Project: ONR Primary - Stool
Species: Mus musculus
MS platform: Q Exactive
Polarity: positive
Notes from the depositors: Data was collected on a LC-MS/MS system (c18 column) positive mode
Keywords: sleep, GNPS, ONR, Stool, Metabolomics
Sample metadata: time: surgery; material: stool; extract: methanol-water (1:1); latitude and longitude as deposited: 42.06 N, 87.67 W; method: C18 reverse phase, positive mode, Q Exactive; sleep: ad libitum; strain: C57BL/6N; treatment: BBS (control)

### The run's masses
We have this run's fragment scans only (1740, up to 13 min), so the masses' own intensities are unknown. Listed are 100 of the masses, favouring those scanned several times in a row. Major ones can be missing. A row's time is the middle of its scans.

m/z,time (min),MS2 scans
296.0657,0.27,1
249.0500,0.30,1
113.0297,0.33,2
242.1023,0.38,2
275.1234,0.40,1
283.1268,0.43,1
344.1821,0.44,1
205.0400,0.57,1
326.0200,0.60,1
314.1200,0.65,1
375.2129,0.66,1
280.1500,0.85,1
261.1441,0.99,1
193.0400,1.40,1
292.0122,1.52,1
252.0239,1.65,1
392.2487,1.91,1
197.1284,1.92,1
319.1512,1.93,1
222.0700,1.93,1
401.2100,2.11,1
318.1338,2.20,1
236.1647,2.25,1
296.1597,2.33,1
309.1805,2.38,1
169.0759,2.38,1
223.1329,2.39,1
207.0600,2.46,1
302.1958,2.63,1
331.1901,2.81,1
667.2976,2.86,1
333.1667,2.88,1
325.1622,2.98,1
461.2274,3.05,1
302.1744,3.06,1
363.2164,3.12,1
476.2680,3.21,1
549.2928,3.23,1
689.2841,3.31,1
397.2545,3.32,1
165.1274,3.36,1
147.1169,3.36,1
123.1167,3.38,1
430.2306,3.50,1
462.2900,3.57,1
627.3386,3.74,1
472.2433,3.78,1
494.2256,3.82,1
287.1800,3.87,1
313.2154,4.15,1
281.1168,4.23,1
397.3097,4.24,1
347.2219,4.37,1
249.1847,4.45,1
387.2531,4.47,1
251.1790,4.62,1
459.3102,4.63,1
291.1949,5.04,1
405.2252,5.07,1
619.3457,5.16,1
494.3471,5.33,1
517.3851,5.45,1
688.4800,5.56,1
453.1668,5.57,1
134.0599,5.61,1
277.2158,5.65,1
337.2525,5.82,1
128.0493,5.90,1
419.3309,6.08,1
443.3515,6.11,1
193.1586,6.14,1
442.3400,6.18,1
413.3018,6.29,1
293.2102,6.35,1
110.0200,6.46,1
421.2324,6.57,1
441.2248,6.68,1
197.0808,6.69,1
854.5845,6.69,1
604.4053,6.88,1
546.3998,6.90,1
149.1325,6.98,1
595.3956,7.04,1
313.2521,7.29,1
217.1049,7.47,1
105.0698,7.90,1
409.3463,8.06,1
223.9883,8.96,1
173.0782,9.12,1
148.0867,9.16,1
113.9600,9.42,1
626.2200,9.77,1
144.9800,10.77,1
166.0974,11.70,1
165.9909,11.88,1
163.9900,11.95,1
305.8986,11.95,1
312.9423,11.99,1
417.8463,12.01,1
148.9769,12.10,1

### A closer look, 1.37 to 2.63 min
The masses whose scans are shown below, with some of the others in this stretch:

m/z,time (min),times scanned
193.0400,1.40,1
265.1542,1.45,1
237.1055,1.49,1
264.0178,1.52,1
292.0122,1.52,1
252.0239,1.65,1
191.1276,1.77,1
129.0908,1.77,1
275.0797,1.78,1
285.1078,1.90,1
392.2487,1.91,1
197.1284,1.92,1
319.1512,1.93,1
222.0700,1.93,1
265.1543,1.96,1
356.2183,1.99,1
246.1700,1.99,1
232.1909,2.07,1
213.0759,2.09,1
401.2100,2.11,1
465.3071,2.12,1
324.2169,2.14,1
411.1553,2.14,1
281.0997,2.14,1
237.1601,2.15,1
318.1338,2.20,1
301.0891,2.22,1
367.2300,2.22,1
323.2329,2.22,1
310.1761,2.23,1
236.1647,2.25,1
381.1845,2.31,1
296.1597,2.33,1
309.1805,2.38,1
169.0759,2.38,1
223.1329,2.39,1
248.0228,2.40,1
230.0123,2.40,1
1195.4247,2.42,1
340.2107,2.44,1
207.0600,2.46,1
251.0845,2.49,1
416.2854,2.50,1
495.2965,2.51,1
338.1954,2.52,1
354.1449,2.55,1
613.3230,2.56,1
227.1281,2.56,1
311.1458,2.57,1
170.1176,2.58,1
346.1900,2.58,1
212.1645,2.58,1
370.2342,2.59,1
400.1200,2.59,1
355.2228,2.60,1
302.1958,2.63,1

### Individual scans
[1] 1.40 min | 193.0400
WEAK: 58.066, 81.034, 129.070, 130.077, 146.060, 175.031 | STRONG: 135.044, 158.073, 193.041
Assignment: Losses from the precursor: H2O to 175.031. By mass alone: 129.070 C10H9+, 81.034 C5H5O+, 58.066 C3H8N+.

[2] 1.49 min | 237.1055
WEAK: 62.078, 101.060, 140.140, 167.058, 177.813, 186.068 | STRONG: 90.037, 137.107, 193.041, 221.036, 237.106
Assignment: By mass alone: 137.107 C8H13N2+.

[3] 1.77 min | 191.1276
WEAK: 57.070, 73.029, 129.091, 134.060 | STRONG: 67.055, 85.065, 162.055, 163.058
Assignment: Ion C9H19O4+, likely [M+H]+ of C9H18O4; structure open. Much of the strong signal is not assigned to this ion.

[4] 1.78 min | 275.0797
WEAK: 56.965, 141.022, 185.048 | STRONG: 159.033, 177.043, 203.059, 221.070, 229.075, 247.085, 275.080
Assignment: Reads as metal adduct ion. Estimated probability 0.66.

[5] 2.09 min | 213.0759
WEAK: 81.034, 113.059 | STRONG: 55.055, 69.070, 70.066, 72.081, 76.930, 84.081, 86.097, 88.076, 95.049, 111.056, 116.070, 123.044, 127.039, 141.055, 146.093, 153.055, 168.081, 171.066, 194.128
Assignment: Losses from the precursor: C2H2O to 171.066, C2H4O2 to 153.055. By mass alone: 153.055 C8H9O3+, 146.093 C5H12N3O2+, 141.055 C7H9O3+, 127.039 C6H7O3+, 123.044 C7H7O2+, 111.056 C5H7N2O+, 95.049 C6H7O+, 81.034 C5H5O+, 70.066 C4H8N+, 69.070 C5H9+, 55.055 C4H7+. Commonly read as 70.066 (proline immonium), though other structures fit.

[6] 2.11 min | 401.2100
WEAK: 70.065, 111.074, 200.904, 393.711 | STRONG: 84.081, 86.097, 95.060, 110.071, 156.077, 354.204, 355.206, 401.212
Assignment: By mass alone: 156.077 C6H10N3O2+, 110.071 C5H8N3+, 95.060 C5H7N2+, 86.097 C5H12N+, 84.081 C5H10N+, 70.065 C4H8N+. Commonly read as 110.071 (histidine immonium), 84.081 (lysine or pipecolate immonium), though other structures fit.

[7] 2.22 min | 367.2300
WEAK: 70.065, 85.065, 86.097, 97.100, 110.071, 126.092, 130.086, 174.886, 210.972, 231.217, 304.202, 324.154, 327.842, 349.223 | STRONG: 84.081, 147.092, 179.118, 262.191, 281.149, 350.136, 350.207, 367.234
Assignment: By mass alone: 147.092 C9H11N2+, 130.086 C6H12NO2+, 126.092 C7H12NO+, 110.071 C5H8N3+, 86.097 C5H12N+, 85.065 C5H9O+, 84.081 C5H10N+, 70.065 C4H8N+. Commonly read as 84.081 (lysine or pipecolate immonium), though other structures fit.

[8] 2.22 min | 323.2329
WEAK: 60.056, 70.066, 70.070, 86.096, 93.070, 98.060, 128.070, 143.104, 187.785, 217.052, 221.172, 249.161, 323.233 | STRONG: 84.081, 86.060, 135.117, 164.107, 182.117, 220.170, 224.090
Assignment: Ion formula probably C18H31N2O3+. This ion alone may not settle the call. Estimated probability 0.88.
Peak assignments:
- 323.233 = C18H31N2O3+ (precursor)
- 220.170 = C14H22NO+ (loss of C4H9NO2)
- 182.117 = C10H16NO2+ (loss of C8H15NO)
- 164.107 = C10H14NO+ (loss of C8H17NO2)
- 135.117 = C10H15+ (loss of C8H16N2O3)
- 128.070 = C6H10NO2+ (loss of C12H21NO)
- 98.060 = C5H8NO+
- 93.070 = C7H9+
- 86.096 = C5H12N+
- 86.060 = C4H8NO+
- 84.081 = C5H10N+
- 70.066 = C4H8N+

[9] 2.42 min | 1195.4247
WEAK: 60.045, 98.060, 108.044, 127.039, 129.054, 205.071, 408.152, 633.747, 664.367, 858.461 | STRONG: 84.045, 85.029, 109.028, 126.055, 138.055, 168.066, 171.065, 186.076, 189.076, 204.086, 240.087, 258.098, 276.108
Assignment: By mass alone: 168.066 C8H10NO3+, 138.055 C7H8NO2+, 127.039 C6H7O3+, 126.055 C6H8NO2+, 109.028 C6H5O2+, 108.044 C6H6NO+, 85.029 C4H5O2+, 84.045 C4H6NO+, 60.045 C2H6NO+. Commonly read as 84.045 (glutamate or glutamine fragment), though other structures fit.

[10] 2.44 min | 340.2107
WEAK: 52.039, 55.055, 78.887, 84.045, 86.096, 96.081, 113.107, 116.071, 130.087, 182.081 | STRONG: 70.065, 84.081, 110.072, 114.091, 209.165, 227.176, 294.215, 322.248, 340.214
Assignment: By mass alone: 130.087 C6H12NO2+, 116.071 C5H10NO2+, 114.091 C6H12NO+, 113.107 C6H13N2+, 110.072 C5H8N3+, 96.081 C6H10N+, 86.096 C5H12N+, 84.081 C5H10N+, 84.045 C4H6NO+, 70.065 C4H8N+, 55.055 C4H7+. Commonly read as 110.072 (histidine immonium), 84.081 (lysine or pipecolate immonium), though other structures fit.

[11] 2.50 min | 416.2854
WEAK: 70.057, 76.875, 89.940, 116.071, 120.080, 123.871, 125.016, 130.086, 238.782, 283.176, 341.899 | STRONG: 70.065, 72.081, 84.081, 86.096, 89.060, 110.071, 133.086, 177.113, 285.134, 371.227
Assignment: Ion formula probably C18H42NO9+. Estimated probability 0.82. Likely class: Organooxygen compounds. This scan alone may not settle the call.
Peak assignments:
- 371.227 = C16H35O9+ (loss of C2H7N)
- 283.176 = C12H27O7+ (loss of C6H15NO2)
- 177.113 = C8H17O4+
- 133.086 = C6H13O3+
- 89.060 = C4H9O2+

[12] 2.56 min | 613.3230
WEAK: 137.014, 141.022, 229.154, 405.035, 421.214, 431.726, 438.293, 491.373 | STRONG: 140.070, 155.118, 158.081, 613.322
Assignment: By mass alone: 158.081 C7H12NO3+, 155.118 C8H15N2O+, 140.070 C7H10NO2+.

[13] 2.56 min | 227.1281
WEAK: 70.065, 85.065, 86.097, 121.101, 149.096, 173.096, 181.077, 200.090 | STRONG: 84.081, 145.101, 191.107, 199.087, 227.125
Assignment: Losses from the precursor: 2 H2O to 191.107. By mass alone: 121.101 C9H13+, 85.065 C5H9O+, 84.081 C5H10N+, 70.065 C4H8N+.

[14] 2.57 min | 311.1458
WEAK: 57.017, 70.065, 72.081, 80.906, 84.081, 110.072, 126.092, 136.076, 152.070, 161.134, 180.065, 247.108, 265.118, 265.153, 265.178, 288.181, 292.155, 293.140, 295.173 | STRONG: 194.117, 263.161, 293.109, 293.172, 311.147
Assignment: By mass alone: 110.072 C5H8N3+, 84.081 C5H10N+, 72.081 C4H10N+, 70.065 C4H8N+. Commonly read as 110.072 (histidine immonium), 84.081 (lysine or pipecolate immonium), though other structures fit.

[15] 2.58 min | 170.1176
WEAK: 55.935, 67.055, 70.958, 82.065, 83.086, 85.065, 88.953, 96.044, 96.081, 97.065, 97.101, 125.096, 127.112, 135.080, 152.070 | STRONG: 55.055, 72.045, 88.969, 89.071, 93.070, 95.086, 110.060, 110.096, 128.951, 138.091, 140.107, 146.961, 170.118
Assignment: Ion C9H16NO2+, likely [M+H]+ of C9H15NO2; structure open. Estimated probability 0.74.
Peak assignments:
- 170.118 = C9H16NO2+ (precursor)
- 140.107 = C8H14NO+ (loss of CH2O)
- 138.091 = C8H12NO+ (loss of CH4O)
- 135.080 = C9H11O+ (loss of H2O + NH3)
- 127.112 = C8H15O+ (loss of HNCO)
- 125.096 = C8H13O+ (loss of CH3NO)
- 110.096 = C7H12N+ (loss of C2H4O2)
- 110.060 = C6H8NO+ (loss of C3H8O)
- 97.101 = C7H13+ (loss of C2H3NO2)
- 97.065 = C6H9O+ (loss of C3H7NO)
- 96.081 = C6H10N+ (loss of C3H6O2)
- 96.044 = C5H6NO+ (loss of C4H10O)
- 95.086 = C7H11+ (loss of C2H5NO2)
- 93.070 = C7H9+ (loss of C2H7NO2)
- 85.065 = C5H9O+ (loss of C4H7NO)
- 83.086 = C6H11+ (loss of C3H5NO2)
- 82.065 = C5H8N+ (loss of C4H8O2)
- 72.045 = C3H6NO+ (loss of C6H10O)
- 67.055 = C5H7+ (loss of C4H9NO2)
- 55.055 = C4H7+ (loss of C5H9NO2)

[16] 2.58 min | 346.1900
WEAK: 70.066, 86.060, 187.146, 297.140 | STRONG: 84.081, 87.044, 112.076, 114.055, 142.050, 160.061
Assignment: By mass alone: 142.050 C6H8NO3+, 114.055 C5H8NO2+, 112.076 C6H10NO+, 87.044 C4H7O2+, 86.060 C4H8NO+, 84.081 C5H10N+, 70.066 C4H8N+. Commonly read as 84.081 (lysine or pipecolate immonium), though other structures fit.

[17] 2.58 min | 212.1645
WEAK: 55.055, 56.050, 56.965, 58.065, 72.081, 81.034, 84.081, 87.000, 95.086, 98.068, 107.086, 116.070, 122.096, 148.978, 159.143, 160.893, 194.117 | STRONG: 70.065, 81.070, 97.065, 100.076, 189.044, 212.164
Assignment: Ion formula C12H22NO2+; adduct and structure open. This scan alone may not settle the call. Estimated probability 0.96.
Candidates for C12H18O2 [M+NH4]+, with the chance of each:
- 2-Octanoylfuran, CCCCCCCC(=O)c1ccco1 11%
- not listed 89%
Peak assignments:
- 212.164 = C12H22NO2+ (precursor)
- 122.096 = C8H12N+ (loss of C4H10O2)
- 116.070 = C5H10NO2+ (loss of C7H12)
- 107.086 = C8H11+ (loss of C4H11NO2)
- 100.076 = C5H10NO+ (loss of C7H12O)
- 97.065 = C6H9O+ (loss of C6H13NO)
- 95.086 = C7H11+ (loss of C5H11NO2)
- 84.081 = C5H10N+ (loss of C7H12O2)
- 81.070 = C6H9+ (loss of C6H13NO2)
- 81.034 = C5H5O+ (loss of C7H17NO)
- 72.081 = C4H10N+ (loss of C8H12O2)
- 70.065 = C4H8N+ (loss of C8H14O2)
- 58.065 = C3H8N+ (loss of C9H14O2)
- 56.050 = C3H6N+ (loss of C9H16O2)
- 55.055 = C4H7+ (loss of C8H15NO2)

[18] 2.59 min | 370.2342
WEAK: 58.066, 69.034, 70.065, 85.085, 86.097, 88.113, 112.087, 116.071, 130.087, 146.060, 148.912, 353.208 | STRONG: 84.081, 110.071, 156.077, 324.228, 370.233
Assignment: Ion formula probably C18H32N3O5+. Estimated probability 0.84.
Peak assignments:
- 370.233 = C18H32N3O5+ (precursor)
- 353.208 = C18H29N2O5+ (loss of NH3)
- 324.228 = C17H30N3O3+ (loss of CH2O2)
- 156.077 = C6H10N3O2+
- 146.060 = C9H8NO+
- 130.087 = C6H12NO2+
- 116.071 = C5H10NO2+
- 112.087 = C5H10N3+
- 110.071 = C5H8N3+
- 88.113 = C5H14N+
- 86.097 = C5H12N+
- 84.081 = C5H10N+
- 70.065 = C4H8N+
- 69.034 = C4H5O+
- 58.066 = C3H8N+

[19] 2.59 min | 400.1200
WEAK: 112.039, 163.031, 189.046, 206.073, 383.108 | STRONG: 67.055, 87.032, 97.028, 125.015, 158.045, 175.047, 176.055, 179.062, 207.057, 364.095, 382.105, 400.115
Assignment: Ion formula probably C15H23NNaO10+. This ion alone may not settle the call.

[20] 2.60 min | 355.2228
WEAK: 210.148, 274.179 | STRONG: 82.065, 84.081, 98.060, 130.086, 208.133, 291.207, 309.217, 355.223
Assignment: Ion formula probably C18H31N2O5+. This scan alone may not settle the call. Estimated probability 0.82.
Peak assignments:
- 355.223 = C18H31N2O5+ (precursor)
- 309.217 = C17H29N2O3+ (loss of CH2O2)
- 291.207 = C17H27N2O2+ (loss of CH2O2 + H2O)
- 274.179 = C17H24NO2+
- 210.148 = C12H20NO2+ (loss of C6H11NO3)
- 208.133 = C12H18NO2+ (loss of C6H13NO3)
- 130.086 = C6H12NO2+
- 98.060 = C5H8NO+
- 84.081 = C5H10N+
- 82.065 = C5H8N+

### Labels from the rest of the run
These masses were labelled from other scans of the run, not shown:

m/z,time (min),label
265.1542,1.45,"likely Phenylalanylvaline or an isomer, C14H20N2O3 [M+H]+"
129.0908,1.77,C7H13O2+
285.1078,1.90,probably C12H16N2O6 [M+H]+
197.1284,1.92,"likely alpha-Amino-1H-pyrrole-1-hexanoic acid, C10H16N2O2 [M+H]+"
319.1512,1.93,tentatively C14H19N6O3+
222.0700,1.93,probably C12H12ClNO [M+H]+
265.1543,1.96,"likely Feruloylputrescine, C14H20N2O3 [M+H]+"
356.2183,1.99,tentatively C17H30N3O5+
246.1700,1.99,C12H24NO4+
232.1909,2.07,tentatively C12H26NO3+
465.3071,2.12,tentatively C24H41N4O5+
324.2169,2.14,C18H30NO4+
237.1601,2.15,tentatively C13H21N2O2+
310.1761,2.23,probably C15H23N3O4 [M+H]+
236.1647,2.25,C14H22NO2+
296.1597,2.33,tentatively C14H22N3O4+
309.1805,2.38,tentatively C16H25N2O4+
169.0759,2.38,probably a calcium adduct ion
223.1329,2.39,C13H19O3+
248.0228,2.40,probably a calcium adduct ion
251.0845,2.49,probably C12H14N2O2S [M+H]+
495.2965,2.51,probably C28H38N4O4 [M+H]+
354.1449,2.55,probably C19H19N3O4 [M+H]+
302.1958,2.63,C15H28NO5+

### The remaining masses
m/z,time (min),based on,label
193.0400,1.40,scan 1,unknown
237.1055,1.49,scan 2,unknown
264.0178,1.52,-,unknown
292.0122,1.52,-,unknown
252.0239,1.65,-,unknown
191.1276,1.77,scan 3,probably C9H18O4 [M+H]+ (the spectrum may be mixed)
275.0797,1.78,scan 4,probably a metal adduct ion
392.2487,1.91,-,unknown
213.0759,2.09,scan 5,unknown
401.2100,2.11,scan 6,unknown
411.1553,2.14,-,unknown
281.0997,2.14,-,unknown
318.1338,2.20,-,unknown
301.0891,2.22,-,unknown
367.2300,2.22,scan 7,unknown
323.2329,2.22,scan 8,tentatively C18H31N2O3+
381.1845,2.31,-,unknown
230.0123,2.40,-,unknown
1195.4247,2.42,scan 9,unknown
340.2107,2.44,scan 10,unknown
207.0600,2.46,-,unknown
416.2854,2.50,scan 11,tentatively C18H42NO9+
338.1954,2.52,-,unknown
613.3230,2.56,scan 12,unknown
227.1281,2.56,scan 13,unknown
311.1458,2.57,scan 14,unknown
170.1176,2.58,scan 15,probably C9H15NO2 [M+H]+
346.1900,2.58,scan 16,unknown
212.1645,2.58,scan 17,probably C12H22NO2+
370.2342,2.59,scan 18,tentatively C18H32N3O5+
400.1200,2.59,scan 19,tentatively C15H23NNaO10+
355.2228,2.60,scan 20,tentatively C18H31N2O5+